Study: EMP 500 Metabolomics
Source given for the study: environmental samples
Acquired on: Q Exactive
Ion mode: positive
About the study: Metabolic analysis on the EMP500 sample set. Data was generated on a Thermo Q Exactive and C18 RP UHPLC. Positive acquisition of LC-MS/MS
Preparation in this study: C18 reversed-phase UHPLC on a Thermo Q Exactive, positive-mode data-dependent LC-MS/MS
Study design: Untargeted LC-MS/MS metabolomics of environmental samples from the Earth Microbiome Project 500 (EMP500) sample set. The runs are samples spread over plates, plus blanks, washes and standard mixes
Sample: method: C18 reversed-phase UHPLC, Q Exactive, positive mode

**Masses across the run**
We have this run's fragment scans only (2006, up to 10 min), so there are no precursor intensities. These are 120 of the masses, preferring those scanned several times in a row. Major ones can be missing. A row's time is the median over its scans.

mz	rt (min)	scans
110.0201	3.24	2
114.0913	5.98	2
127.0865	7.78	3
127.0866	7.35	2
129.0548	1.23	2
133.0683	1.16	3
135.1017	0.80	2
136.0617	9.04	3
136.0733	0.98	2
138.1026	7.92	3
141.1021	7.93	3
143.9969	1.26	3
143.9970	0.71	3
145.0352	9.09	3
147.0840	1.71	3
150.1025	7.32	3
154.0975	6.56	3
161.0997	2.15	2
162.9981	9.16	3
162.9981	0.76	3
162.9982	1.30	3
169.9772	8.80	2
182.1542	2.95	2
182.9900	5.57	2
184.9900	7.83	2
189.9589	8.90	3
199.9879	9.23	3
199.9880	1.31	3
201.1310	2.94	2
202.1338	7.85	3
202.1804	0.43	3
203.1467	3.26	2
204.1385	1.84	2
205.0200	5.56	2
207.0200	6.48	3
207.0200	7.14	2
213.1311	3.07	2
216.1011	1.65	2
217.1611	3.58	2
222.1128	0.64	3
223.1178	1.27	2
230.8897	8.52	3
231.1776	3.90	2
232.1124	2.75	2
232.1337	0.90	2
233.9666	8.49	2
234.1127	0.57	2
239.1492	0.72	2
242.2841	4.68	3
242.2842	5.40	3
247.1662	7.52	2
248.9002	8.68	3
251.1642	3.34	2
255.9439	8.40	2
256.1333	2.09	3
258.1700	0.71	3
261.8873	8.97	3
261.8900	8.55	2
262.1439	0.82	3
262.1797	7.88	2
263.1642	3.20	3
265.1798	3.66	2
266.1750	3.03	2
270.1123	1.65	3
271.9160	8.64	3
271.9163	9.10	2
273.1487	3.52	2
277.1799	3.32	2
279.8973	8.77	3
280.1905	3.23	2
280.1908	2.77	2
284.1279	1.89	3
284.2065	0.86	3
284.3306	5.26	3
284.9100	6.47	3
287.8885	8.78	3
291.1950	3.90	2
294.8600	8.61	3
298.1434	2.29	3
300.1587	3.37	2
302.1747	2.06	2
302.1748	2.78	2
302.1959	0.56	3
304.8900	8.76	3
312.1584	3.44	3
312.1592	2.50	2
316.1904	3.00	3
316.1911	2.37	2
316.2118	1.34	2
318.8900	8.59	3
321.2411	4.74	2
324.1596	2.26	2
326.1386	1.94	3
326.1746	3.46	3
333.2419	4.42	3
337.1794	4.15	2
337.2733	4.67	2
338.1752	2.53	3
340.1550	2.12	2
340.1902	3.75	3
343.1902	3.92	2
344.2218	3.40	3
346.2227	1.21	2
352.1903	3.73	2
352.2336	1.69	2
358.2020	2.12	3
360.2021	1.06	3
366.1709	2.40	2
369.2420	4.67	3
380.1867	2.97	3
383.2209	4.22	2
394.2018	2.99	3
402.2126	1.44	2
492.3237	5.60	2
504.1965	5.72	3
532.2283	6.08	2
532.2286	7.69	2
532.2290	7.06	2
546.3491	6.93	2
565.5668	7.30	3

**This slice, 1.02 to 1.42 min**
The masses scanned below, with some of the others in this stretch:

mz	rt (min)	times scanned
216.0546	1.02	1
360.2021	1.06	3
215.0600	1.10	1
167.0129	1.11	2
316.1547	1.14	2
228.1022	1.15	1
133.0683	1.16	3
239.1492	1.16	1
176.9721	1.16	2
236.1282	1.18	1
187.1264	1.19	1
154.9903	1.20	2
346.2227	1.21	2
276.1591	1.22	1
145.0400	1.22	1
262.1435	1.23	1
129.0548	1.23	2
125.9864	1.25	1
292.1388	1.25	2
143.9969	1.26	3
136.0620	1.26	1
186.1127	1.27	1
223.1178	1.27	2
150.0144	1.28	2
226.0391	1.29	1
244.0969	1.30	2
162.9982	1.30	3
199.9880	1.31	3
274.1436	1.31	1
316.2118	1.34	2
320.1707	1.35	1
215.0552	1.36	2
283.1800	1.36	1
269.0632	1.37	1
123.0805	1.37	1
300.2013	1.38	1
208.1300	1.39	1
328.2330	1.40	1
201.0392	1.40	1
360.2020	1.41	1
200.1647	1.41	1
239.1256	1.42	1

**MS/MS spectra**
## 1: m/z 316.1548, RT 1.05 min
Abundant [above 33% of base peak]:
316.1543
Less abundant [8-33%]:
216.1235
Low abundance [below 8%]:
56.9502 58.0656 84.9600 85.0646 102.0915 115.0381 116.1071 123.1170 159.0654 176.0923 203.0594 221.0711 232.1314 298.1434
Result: Ion formula C18H22NO4+; adduct and structure open.
Fragment ions:
58.0656: C3H8N+
85.0646: C5H9O+
102.0915: C5H12NO+
115.0381: C5H7O3+
116.1071: C6H14NO+
123.1170: C9H15+
159.0654: C7H11O4+
176.0923: C7H14NO4+
216.1235: C10H18NO4+
298.1434: C18H20NO3+
316.1543: precursor

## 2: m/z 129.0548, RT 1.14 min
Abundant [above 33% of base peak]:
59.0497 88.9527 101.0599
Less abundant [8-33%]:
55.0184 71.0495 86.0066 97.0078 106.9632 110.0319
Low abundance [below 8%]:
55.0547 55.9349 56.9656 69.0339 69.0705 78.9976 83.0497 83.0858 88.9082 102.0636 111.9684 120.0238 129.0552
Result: C6H9O3+; most likely C6H8O3 as [M+H]+. No structure assigned.
Fragment ions:
55.0184: C3H3O+
55.0547: C4H7+
59.0497: C3H7O+
69.0339: C4H5O+
71.0495: C4H7O+
83.0497: C5H7O+
101.0599: C5H9O2+
129.0552: precursor
Ranked candidates for C6H8O3 [M+H]+:
4-methoxy-2-methyl-2H-furan-5-one, COC1=CC(C)OC1=O, p=8%
COC1=C(C)OCC1=O (in silico), p=6%
none of these, p=86%

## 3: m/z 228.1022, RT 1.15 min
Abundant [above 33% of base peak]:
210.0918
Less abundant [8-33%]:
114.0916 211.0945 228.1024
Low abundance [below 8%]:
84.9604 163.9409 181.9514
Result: C14H14NO2+; most likely C14H13NO2 as [M+H]+. No structure assigned.
Fragment ions:
210.0918: C14H12NO+
228.1024: precursor

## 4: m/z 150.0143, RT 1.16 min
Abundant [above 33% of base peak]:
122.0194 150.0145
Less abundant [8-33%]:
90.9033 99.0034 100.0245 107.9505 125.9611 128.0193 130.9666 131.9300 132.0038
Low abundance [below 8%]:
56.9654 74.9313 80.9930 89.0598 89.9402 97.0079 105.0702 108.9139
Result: Neutral losses: H2O to 132.0038, CO to 122.0194.

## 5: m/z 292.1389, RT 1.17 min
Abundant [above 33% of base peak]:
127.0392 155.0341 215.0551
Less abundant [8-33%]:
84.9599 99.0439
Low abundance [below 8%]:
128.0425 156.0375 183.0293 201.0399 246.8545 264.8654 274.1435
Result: C12H22NO7+; most likely C12H18O7 as [M+NH4]+. No structure assigned.
Fragment ions:
99.0439: C5H7O2+
127.0392: C6H7O3+
155.0341: C7H7O4+
215.0551: C9H11O6+

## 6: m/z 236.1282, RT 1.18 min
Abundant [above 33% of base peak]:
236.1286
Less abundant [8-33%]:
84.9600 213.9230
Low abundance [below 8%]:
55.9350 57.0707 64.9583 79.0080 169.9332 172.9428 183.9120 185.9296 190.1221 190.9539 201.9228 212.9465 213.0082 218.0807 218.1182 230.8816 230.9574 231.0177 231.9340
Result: Ion formula C13H18NO3+; adduct and structure open. This scan alone may not settle the call.

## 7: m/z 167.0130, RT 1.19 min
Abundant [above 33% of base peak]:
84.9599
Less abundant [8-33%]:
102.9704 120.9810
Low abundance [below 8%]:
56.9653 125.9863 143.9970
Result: Reads as inorganic or metal-containing ion.

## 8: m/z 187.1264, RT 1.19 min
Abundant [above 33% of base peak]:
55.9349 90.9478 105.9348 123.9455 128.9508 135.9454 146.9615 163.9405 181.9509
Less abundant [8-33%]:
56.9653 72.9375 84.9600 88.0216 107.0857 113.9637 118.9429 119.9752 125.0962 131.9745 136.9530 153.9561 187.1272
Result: Reads as inorganic or metal-containing ion. This scan alone may not settle the call.

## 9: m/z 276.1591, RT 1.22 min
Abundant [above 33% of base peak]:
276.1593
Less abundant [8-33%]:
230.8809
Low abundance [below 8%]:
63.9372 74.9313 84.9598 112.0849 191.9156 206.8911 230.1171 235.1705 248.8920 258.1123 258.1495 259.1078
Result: Ion formula C16H22NO3+; adduct and structure open. This scan alone may not settle the call.

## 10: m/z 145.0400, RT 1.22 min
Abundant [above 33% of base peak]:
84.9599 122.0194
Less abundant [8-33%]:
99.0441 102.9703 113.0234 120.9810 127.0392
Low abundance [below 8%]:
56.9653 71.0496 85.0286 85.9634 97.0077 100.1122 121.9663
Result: No confident match or formula.

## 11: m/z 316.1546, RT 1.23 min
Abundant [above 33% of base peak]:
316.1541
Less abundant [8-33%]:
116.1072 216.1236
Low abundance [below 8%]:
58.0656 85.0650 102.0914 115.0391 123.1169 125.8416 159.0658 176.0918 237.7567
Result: Ion formula C18H22NO4+; adduct and structure open.
Fragment ions:
58.0656: C3H8N+
85.0650: C5H9O+
102.0914: C5H12NO+
115.0391: C5H7O3+
116.1072: C6H14NO+
123.1169: C9H15+
159.0658: C7H11O4+
176.0918: C7H14NO4+
216.1236: C10H18NO4+
316.1541: precursor

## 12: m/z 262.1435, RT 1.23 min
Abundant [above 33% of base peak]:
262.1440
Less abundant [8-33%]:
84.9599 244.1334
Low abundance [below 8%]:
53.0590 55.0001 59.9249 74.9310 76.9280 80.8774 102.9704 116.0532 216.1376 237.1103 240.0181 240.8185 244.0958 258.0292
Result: Best ion formula, uncertain: C15H20NO3+. This ion alone may not settle the call.

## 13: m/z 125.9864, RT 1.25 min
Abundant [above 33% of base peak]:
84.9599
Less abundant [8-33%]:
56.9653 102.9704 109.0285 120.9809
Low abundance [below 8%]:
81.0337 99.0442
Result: Reads as calcium adduct ion (CaC3H4NO2+).

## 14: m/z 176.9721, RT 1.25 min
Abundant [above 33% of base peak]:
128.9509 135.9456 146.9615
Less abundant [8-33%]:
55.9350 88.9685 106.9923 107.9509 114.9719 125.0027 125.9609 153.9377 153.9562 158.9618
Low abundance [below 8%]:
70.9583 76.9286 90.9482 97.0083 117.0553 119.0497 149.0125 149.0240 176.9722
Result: Reads as inorganic or metal-containing ion.

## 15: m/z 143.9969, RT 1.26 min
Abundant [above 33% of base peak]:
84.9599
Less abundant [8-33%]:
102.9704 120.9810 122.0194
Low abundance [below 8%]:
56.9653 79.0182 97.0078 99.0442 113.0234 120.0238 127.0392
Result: Reads as inorganic or metal-containing ion.

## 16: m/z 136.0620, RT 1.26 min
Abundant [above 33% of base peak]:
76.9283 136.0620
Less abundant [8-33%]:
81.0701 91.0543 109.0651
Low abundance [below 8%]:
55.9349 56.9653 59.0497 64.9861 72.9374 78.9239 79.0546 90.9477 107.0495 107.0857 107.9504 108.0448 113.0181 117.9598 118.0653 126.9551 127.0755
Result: Best ion formula, uncertain: C5H6N5+. This scan alone may not settle the call.

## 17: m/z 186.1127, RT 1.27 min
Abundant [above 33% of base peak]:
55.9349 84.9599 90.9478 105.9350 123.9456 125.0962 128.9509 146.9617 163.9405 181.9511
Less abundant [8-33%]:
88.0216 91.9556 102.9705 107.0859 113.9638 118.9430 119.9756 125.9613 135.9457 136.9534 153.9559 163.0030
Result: Reads as inorganic or metal-containing ion.

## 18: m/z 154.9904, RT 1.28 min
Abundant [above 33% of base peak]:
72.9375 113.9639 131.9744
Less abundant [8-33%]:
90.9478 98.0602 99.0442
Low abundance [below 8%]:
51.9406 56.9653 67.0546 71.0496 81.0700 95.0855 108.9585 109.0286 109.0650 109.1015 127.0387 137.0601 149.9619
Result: Reads as inorganic or metal-containing ion.

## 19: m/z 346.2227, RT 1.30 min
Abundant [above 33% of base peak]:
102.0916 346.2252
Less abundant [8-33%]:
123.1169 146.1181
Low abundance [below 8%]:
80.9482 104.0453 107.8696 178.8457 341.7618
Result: C17H32NO6+; most likely C17H31NO6 as [M+H]+. No structure assigned.
Fragment ions:
102.0916: C5H12NO+
123.1169: C9H15+
146.1181: C7H16NO2+
346.2252: precursor
Ranked candidates for C17H31NO6 [M+H]+:
CC1(C)CC(OC(=O)CCC(=O)OCCO)CC(C)(C)N1CCO (in silico), p=16%
CC1(C)CC(OCCOC(=O)CCC(=O)O)CC(C)(C)N1CCO (in silico), p=5%
none of these, p=79%

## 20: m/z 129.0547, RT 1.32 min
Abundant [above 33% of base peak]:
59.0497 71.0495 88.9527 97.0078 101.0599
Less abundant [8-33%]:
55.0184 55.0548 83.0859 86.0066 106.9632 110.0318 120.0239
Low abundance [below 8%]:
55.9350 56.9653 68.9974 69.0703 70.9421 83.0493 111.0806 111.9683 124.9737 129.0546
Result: C6H9O3+; most likely C6H8O3 as [M+H]+. No structure assigned.
Fragment ions:
55.0184: C3H3O+
55.0548: C4H7+
59.0497: C3H7O+
68.9974: C3HO2+
71.0495: C4H7O+
83.0493: C5H7O+
101.0599: C5H9O2+
129.0546: precursor
Ranked candidates for C6H8O3 [M+H]+:
4-methoxy-2-methyl-2H-furan-5-one, COC1=CC(C)OC1=O, p=8%
COC1=C(C)OCC1=O (in silico), p=6%
none of these, p=86%

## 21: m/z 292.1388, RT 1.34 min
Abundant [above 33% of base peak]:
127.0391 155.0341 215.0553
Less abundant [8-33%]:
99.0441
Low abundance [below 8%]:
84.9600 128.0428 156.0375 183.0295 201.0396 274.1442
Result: C12H22NO7+; most likely C12H18O7 as [M+NH4]+. No structure assigned.
Fragment ions:
99.0441: C5H7O2+
127.0391: C6H7O3+
155.0341: C7H7O4+
215.0553: C9H11O6+

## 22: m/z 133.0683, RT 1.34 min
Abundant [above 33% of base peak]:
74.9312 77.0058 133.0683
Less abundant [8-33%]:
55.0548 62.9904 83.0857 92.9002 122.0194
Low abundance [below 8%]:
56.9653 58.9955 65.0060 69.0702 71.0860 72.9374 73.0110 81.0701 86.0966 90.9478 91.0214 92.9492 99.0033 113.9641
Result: Best ion formula, uncertain: C6H13OS+.
Fragment ions:
55.0548: C4H7+
58.9955: C2H3S+
62.9904: CH3OS+
65.0060: CH5OS+
69.0702: C5H9+
71.0860: C5H11+
73.0110: C3H5S+
77.0058: C2H5OS+
81.0701: C6H9+
83.0857: C6H11+
91.0214: C3H7OS+
133.0683: precursor
Ranked candidates for C6H12OS [M+H]+:
1-sulfinylhexane, CCCCCC=S=O, p=17%
3-methyl-1-sulfinylpentane, CCC(C)CC=S=O, p=4%
none of these, p=79%

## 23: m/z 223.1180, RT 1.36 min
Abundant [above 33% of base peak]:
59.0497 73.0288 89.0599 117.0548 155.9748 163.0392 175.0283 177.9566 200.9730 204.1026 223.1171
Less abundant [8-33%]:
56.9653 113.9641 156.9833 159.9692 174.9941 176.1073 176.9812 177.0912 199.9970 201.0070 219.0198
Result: C9H19O6+; most likely C9H18O6 as [M+H]+. No structure assigned.

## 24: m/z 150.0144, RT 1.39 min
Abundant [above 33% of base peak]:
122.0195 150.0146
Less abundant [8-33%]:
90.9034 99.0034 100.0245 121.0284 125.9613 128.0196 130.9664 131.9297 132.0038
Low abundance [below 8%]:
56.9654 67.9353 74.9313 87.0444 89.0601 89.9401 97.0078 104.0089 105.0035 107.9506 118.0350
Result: Neutral losses: H2O to 132.0038, CO to 122.0195.

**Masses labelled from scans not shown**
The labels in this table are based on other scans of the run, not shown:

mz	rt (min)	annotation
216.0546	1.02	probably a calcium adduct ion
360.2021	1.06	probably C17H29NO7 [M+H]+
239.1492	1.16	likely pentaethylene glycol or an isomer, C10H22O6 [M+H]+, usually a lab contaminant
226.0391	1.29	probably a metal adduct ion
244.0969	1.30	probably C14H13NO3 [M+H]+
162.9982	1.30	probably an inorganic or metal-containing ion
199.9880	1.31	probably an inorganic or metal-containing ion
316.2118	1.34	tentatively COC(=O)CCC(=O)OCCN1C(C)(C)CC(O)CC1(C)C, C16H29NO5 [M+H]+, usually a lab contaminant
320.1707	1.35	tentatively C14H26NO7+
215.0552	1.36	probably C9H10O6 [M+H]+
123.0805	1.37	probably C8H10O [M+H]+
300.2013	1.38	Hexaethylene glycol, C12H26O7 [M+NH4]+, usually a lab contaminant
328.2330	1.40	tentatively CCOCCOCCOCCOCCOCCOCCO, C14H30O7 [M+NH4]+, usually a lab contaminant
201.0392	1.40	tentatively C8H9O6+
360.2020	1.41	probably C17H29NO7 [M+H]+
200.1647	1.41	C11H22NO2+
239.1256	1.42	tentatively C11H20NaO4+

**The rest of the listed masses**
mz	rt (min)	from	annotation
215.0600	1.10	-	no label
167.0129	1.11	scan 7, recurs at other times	probably an inorganic or metal-containing ion (perhaps background, or a peak's tail)
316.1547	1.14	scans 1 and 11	C18H22NO4+
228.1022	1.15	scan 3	probably C14H13NO2 [M+H]+
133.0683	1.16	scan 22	tentatively C6H13OS+
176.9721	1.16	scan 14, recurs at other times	probably an inorganic or metal-containing ion (perhaps background, or a peak's tail)
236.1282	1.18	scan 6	probably C13H18NO3+
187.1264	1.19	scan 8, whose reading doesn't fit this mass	no label
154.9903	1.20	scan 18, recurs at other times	probably an inorganic or metal-containing ion (perhaps background, or a peak's tail)
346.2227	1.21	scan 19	probably C17H31NO6 [M+H]+
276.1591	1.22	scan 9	probably C16H22NO3+
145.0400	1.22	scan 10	no label
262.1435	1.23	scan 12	tentatively C15H20NO3+
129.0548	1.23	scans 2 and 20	probably C6H8O3 [M+H]+
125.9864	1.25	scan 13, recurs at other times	probably a calcium adduct ion (perhaps background, or a peak's tail)
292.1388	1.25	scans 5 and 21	probably C12H18O7 [M+NH4]+
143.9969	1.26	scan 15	probably an inorganic or metal-containing ion
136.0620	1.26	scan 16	tentatively C5H6N5+
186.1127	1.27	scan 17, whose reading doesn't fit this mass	no label
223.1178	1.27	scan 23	probably C9H18O6 [M+H]+
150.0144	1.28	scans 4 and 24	no label
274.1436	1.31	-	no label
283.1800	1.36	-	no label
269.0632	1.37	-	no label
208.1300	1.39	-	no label